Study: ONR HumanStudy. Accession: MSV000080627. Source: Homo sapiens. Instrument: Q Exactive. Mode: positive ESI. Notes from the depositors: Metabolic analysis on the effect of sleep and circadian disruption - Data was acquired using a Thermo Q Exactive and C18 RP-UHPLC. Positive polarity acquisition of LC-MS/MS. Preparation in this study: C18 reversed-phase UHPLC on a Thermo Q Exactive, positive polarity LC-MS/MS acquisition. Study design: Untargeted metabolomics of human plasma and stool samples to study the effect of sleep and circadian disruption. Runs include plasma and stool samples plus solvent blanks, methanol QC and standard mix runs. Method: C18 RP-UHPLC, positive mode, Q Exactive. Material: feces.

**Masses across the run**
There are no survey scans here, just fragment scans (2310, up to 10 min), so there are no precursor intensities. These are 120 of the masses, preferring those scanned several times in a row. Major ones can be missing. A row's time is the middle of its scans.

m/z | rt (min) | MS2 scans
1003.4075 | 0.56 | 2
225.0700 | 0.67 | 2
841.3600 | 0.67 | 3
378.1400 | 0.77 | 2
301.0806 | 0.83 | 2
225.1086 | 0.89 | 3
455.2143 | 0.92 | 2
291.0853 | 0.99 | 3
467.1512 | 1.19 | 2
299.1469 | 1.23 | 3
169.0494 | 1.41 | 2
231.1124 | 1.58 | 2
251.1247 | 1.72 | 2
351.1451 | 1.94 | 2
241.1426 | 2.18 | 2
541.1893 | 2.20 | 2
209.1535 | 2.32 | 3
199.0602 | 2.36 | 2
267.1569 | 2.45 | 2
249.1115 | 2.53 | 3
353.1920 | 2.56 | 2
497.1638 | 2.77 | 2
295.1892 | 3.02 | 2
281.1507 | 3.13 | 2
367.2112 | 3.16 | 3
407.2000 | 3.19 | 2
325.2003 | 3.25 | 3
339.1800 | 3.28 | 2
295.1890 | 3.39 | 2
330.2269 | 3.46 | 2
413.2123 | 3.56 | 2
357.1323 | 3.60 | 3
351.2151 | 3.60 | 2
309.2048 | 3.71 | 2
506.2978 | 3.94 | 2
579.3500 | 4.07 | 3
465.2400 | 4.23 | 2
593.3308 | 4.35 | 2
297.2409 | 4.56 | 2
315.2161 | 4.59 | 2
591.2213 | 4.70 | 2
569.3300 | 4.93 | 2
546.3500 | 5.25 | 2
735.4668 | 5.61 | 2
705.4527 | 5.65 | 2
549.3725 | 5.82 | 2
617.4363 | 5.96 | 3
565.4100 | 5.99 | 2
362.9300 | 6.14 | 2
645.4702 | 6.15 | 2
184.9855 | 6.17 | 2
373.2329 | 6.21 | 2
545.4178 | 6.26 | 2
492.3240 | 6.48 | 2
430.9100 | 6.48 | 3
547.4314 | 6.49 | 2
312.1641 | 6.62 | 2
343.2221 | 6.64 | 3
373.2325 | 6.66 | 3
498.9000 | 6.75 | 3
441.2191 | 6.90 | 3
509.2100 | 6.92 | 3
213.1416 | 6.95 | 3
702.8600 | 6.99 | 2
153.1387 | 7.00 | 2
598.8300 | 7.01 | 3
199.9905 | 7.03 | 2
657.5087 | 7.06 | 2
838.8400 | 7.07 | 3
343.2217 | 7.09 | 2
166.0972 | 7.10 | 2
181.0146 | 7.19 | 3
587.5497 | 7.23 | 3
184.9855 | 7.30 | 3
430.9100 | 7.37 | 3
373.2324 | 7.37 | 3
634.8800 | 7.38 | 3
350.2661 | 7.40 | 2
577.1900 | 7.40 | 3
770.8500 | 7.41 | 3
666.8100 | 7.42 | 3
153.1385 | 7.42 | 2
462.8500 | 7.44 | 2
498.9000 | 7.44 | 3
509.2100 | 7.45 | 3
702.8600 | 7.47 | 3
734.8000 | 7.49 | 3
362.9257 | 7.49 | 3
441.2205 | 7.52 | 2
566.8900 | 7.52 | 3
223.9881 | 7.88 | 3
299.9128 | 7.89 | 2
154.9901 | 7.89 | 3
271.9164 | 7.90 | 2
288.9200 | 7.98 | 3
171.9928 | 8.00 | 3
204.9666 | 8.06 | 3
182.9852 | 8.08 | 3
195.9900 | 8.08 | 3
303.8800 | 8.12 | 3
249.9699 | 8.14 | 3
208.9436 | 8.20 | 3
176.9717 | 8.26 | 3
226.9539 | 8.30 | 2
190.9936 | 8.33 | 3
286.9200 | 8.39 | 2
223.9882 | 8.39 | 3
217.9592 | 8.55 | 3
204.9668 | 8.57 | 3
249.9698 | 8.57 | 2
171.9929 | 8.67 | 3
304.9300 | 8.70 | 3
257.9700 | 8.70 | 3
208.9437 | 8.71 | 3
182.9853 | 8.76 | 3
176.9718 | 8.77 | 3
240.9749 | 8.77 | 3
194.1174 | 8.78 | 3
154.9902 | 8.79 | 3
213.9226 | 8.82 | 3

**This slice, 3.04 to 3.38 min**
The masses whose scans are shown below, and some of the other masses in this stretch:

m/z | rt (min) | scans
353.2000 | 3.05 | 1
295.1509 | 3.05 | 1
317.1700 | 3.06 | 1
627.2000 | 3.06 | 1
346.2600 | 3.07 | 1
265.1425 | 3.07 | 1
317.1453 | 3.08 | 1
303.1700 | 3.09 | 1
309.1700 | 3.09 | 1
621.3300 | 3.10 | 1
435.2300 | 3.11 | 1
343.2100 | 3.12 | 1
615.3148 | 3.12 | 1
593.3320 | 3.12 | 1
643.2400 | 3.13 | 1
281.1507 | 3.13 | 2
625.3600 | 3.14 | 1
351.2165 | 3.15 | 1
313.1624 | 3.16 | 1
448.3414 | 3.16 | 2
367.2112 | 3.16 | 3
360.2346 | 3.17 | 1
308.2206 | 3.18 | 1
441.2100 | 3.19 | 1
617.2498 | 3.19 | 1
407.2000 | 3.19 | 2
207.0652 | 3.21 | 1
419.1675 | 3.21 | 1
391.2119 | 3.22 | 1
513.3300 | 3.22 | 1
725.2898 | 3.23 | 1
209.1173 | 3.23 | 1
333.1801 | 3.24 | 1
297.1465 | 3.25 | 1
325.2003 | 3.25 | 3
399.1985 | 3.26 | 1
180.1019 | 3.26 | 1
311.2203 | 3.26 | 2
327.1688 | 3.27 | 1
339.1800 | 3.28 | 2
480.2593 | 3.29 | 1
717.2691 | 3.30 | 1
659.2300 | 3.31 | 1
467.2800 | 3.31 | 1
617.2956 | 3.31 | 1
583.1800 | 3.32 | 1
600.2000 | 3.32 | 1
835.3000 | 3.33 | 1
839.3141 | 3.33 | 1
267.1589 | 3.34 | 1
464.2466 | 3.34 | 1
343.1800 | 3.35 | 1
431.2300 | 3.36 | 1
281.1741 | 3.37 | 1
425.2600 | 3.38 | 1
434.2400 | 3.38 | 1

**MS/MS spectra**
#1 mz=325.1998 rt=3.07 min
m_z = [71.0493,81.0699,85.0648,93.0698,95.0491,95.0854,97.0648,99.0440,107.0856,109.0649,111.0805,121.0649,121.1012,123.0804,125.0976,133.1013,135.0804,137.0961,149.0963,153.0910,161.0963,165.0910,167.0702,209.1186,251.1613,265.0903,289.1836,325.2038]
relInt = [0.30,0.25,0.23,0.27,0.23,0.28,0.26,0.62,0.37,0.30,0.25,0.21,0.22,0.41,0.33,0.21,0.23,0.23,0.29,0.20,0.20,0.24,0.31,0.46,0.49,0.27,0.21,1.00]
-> Fragments with one fitting formula: 121.1012 C9H13+, 107.0856 C8H11+, 95.0854 C7H11+, 93.0698 C7H9+, 81.0699 C6H9+.

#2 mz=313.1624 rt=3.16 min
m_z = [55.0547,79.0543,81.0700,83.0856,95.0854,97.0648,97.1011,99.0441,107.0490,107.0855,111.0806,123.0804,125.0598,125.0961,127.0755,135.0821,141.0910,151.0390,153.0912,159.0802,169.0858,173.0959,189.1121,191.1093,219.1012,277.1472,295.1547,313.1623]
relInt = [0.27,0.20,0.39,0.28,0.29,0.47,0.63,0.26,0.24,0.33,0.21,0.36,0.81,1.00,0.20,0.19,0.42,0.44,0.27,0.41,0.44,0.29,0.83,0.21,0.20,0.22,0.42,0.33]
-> Tentative composition C16H25O6+. Confidence 0.56.

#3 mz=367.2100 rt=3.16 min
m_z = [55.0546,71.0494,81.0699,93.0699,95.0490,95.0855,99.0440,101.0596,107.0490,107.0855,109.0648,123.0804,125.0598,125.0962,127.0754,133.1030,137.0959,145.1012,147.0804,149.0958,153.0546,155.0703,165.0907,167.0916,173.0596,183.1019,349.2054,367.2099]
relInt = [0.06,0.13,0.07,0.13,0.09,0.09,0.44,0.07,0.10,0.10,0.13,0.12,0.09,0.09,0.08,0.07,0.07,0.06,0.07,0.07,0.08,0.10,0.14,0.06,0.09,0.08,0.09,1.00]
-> Fragments with one fitting formula: 145.1012 C11H13+, 107.0855 C8H11+, 95.0855 C7H11+, 93.0699 C7H9+, 81.0699 C6H9+.

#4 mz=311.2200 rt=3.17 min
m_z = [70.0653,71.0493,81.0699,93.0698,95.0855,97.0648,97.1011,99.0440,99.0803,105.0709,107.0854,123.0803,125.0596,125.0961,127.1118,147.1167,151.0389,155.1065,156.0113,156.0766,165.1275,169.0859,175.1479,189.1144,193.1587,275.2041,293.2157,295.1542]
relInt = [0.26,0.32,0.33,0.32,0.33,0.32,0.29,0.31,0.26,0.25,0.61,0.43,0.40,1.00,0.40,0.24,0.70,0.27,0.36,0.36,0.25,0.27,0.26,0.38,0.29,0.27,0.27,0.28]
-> Fragments with one fitting formula: 107.0854 C8H11+, 97.1011 C7H13+, 95.0855 C7H11+, 93.0698 C7H9+, 81.0699 C6H9+.

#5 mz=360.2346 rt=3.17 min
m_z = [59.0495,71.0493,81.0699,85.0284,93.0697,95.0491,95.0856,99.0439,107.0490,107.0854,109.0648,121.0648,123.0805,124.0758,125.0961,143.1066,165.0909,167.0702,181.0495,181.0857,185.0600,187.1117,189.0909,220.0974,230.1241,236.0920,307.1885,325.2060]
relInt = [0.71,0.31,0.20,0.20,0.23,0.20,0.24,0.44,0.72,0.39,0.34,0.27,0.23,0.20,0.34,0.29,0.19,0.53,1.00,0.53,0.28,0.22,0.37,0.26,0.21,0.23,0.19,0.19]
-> Fragments with one fitting formula: 107.0854 C8H11+, 95.0856 C7H11+, 93.0697 C7H9+, 85.0284 C4H5O2+, 59.0495 C3H7O+.

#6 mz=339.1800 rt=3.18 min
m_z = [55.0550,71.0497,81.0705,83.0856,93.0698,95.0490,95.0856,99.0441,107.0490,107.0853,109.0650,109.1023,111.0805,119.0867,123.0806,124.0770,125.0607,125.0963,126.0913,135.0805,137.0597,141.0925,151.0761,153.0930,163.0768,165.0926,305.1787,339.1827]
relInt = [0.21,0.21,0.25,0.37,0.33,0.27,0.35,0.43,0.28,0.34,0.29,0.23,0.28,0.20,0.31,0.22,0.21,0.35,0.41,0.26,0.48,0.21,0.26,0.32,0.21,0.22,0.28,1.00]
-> Ion C18H27O6+, likely [M+H]+ of C18H26O6; structure open. A better scan would help confirm this. Confidence 0.74.

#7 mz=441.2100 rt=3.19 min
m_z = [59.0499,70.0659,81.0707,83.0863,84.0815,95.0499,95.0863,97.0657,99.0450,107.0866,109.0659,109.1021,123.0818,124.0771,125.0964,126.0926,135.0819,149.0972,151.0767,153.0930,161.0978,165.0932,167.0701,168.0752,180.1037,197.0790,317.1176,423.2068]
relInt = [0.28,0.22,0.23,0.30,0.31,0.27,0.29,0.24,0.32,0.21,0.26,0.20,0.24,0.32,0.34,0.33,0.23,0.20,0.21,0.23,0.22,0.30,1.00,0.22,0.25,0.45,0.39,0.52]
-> Fragments with one fitting formula: 99.0450 C5H7O2+, 95.0863 C7H11+, 84.0815 C5H10N+, 83.0863 C6H11+, 59.0499 C3H7O+. Often a marker: 84.0815 (lysine or pipecolate immonium); isomers are possible.

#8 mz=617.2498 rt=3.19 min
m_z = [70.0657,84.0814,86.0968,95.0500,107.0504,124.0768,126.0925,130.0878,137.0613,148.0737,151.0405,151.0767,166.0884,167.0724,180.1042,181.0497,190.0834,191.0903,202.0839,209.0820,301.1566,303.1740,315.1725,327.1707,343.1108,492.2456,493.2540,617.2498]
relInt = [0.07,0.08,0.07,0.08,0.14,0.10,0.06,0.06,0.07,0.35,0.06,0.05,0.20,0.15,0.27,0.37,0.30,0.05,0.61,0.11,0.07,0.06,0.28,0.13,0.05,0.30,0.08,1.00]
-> Fragments with one fitting formula: 95.0500 C6H7O+, 86.0968 C5H12N+, 84.0814 C5H10N+, 70.0657 C4H8N+.

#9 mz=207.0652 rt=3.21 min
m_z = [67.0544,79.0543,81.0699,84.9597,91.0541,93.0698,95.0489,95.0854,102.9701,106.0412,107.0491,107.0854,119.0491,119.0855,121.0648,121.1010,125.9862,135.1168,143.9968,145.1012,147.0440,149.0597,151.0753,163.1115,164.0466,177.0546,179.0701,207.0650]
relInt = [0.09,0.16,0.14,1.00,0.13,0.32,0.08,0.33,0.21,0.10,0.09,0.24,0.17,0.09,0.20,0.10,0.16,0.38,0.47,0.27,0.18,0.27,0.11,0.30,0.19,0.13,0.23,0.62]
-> Tentative composition C11H11O4+.

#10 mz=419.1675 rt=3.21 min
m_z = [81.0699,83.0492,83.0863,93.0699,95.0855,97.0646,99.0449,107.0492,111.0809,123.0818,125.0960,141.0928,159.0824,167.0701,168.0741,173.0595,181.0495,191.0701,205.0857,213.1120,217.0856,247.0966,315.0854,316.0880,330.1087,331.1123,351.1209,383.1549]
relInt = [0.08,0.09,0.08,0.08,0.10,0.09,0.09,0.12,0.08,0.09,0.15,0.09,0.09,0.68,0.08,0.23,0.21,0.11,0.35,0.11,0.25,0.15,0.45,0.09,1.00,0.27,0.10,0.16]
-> Tentatively syringaresinol, COc1cc(C2OCC3C(c4cc(OC)c(O)c(OC)c4)OCC23)cc(OC)c1O (C22H26O8, [M+H]+). Confidence 0.58.
Candidates for C22H26O8 [M+H]+, with the chance of each:
syringaresinol, COc1cc(C2OCC3C(c4cc(OC)c(O)c(OC)c4)OCC23)cc(OC)c1O: 58%
COc1cc(O)cc(OC)c1C1OCC2C(c3c(OC)cc(O)cc3OC)OCC12: 3%
none of these: 39%

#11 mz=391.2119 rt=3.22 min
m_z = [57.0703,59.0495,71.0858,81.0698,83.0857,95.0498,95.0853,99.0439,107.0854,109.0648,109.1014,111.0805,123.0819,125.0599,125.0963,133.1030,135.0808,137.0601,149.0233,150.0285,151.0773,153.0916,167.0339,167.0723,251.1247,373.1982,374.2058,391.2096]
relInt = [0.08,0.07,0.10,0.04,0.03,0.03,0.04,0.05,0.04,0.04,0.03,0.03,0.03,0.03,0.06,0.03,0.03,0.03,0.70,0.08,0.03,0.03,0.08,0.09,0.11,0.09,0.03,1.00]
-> Tentative composition C20H32NaO6+. A better scan would help confirm this. Confidence 0.68.

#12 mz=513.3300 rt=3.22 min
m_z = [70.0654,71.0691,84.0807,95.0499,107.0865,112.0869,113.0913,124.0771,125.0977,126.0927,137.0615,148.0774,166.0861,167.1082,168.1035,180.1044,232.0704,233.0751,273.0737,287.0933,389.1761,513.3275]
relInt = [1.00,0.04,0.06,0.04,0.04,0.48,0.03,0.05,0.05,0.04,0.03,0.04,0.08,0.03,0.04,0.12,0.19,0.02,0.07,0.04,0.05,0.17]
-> Fragments with one fitting formula: 84.0807 C5H10N+, 70.0654 C4H8N+. Often a marker: 70.0654 (proline immonium); isomers are possible.

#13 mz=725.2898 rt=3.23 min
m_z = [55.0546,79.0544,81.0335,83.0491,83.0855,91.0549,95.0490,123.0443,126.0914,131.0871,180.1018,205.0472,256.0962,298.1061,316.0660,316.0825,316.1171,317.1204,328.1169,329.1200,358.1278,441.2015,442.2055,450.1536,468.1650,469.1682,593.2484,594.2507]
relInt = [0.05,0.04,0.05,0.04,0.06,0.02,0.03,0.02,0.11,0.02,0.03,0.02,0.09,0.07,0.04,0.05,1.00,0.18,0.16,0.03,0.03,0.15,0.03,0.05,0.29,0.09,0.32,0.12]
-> Neutral losses: C5H8O4 to 593.2484. Fragments with one fitting formula: 83.0855 C6H11+, 55.0546 C4H7+.

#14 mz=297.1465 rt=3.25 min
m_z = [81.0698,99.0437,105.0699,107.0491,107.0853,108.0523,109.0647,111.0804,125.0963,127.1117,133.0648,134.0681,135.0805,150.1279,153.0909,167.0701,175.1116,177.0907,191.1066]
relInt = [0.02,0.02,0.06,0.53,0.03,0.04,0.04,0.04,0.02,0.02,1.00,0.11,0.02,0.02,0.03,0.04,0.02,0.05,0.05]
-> Tentative composition C19H21O3+. A better scan would help confirm this. Confidence 0.85.

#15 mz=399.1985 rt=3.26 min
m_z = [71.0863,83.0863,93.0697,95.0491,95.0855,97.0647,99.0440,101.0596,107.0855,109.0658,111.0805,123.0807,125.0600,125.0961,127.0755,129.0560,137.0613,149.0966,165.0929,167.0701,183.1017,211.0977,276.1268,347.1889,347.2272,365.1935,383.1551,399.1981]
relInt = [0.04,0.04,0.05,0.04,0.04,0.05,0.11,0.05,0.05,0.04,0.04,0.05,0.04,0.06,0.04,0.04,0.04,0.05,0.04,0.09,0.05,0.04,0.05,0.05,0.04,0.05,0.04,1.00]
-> Fragments with one fitting formula: 149.0966 C10H13O+, 107.0855 C8H11+, 95.0855 C7H11+, 93.0697 C7H9+, 71.0863 C5H11+.

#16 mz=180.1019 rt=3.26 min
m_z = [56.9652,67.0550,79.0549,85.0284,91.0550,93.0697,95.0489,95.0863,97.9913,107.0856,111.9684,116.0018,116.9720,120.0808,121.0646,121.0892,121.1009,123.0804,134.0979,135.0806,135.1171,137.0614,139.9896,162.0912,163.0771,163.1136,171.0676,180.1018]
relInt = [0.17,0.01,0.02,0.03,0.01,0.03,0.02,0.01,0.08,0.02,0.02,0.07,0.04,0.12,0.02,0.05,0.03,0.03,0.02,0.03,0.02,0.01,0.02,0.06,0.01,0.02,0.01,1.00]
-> Ion C10H14NO2+, likely [M+H]+ of C10H13NO2; structure open. Confidence 0.84.

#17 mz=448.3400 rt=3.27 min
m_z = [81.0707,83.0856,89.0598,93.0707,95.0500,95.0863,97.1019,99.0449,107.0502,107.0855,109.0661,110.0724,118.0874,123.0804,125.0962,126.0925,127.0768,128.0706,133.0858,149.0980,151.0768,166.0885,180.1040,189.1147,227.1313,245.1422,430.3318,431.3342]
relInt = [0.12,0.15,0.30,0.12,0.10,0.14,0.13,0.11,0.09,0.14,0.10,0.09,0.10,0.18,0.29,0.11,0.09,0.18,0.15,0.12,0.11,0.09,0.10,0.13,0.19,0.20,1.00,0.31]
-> Tentative composition C27H46NO4+. Confidence 0.63.

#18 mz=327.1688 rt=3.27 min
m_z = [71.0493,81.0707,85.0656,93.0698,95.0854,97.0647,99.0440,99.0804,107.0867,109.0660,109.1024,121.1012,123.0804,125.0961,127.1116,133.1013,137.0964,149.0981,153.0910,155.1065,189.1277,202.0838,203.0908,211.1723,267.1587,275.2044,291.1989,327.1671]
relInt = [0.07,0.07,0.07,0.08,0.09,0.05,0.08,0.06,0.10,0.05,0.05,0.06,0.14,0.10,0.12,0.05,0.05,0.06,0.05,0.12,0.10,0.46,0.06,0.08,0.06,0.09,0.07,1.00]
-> Fragments with one fitting formula: 121.1012 C9H13+, 95.0854 C7H11+, 93.0698 C7H9+, 85.0656 C5H9O+, 81.0707 C6H9+.

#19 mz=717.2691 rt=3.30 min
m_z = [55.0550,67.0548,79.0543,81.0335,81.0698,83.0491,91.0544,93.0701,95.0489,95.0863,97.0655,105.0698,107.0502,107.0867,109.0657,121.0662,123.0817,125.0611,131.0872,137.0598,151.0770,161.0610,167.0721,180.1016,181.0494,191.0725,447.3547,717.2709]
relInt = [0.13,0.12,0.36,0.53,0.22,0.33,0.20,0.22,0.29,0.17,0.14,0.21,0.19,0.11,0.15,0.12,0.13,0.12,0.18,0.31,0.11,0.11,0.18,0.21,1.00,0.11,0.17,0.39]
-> Tentative composition C34H46NaO15+. This ion alone may not settle the call. Confidence 0.61.

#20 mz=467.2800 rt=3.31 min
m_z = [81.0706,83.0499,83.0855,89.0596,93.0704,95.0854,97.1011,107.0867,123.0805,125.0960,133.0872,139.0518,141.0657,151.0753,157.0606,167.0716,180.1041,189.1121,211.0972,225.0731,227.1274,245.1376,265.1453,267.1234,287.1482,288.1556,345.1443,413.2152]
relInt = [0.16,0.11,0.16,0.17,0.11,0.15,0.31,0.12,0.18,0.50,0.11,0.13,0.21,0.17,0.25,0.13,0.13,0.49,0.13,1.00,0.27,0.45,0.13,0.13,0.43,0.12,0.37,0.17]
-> Fragments with one fitting formula: 97.1011 C7H13+, 95.0854 C7H11+, 89.0596 C4H9O2+, 83.0855 C6H11+, 81.0706 C6H9+. Often a marker: 89.0596 (polyethylene glycol unit); isomers are possible.

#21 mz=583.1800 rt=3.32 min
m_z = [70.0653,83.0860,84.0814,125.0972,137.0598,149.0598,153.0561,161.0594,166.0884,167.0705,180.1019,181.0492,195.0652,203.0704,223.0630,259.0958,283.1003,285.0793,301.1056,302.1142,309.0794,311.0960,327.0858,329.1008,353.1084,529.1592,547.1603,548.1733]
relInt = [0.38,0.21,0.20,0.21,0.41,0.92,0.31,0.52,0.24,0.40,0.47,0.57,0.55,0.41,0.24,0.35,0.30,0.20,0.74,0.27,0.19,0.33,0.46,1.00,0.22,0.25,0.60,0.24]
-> Neutral losses: 2 H2O to 547.1603. Fragments with one fitting formula: 84.0814 C5H10N+, 83.0860 C6H11+, 70.0653 C4H8N+. Often a marker: 84.0814 (lysine or pipecolate immonium), 70.0653 (proline immonium); isomers are possible.

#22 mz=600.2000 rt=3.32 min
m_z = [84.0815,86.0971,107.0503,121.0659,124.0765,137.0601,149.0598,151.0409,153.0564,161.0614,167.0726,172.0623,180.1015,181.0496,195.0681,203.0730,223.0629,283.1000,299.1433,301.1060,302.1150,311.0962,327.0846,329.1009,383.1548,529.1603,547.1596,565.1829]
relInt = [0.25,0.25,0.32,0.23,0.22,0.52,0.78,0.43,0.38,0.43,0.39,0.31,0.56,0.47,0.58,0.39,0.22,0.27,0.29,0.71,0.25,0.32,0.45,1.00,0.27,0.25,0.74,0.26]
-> Fragments with one fitting formula: 124.0765 C7H10NO+, 86.0971 C5H12N+, 84.0815 C5H10N+. Often a marker: 86.0971 (leucine or isoleucine immonium), 84.0815 (lysine or pipecolate immonium); isomers are possible.

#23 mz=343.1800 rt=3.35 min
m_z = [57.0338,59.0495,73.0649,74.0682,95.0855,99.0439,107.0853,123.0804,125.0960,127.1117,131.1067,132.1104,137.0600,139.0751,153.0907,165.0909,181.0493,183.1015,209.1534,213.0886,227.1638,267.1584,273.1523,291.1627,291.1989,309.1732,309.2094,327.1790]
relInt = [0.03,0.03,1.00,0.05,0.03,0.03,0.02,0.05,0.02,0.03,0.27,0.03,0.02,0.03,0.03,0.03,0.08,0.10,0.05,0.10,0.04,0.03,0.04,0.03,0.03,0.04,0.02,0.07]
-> Ranked ion formulas (unconfirmed): C15H27N4O3S+ 0.10.

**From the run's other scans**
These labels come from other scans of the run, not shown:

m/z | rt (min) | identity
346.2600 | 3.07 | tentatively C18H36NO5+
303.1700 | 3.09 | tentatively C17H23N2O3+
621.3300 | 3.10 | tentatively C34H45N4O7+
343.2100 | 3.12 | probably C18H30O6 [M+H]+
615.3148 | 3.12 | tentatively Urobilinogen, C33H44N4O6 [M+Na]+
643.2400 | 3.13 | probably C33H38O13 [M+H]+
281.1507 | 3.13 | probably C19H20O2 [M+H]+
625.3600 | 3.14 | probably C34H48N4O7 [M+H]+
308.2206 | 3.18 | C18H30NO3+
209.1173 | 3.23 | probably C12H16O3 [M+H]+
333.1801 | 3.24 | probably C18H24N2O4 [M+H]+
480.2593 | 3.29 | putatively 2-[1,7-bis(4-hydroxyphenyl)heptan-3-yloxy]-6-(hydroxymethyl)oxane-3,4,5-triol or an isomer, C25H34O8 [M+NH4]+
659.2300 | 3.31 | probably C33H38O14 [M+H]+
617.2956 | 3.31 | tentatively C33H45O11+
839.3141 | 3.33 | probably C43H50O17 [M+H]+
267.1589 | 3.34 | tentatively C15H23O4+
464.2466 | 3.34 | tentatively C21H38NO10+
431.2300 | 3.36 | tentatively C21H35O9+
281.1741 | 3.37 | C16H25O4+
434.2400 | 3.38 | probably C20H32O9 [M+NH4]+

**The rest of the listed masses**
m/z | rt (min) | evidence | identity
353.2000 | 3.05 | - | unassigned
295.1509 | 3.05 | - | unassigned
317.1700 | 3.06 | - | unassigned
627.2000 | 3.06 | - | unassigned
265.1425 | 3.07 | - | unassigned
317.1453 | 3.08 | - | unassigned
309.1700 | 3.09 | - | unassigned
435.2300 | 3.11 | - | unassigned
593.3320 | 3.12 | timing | probably [M+H]+ of the molecule that gives 615.3148 (tentatively Urobilinogen)
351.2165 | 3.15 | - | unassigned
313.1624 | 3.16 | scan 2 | tentatively C16H25O6+
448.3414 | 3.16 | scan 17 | tentatively C27H46NO4+
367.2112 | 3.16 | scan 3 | unassigned
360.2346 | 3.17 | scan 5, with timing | probably [M+NH4]+ of the molecule that gives 343.2100 (C18H30O6)
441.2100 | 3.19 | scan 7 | unassigned
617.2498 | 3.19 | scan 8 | unassigned
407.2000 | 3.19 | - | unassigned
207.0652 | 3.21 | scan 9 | tentatively C11H11O4+
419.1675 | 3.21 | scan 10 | tentatively syringaresinol, C22H26O8 [M+H]+
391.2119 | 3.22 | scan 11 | tentatively C20H32NaO6+
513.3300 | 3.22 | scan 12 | unassigned
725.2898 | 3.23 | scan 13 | unassigned
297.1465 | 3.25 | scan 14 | tentatively C19H21O3+
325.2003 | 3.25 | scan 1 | unassigned
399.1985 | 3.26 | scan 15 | unassigned
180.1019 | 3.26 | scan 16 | probably C10H13NO2 [M+H]+
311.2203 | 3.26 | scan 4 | unassigned
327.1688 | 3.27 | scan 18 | unassigned
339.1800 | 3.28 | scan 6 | probably C18H26O6 [M+H]+
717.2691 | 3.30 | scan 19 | tentatively C34H46NaO15+
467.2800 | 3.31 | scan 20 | unassigned
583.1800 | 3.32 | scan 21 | unassigned
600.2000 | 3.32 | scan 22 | unassigned
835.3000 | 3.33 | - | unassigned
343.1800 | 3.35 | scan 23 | unassigned
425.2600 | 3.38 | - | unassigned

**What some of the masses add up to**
- At 3.12 min, 2 masses probably come from one molecule, C18H30O6: 343.2100 [M+H]+ and 360.2346 [M+NH4]+.
- At 3.12 min, 2 masses probably come from one molecule, tentatively Urobilinogen (C33H44N4O6): 615.3148 [M+Na]+ and 593.3320 [M+H]+.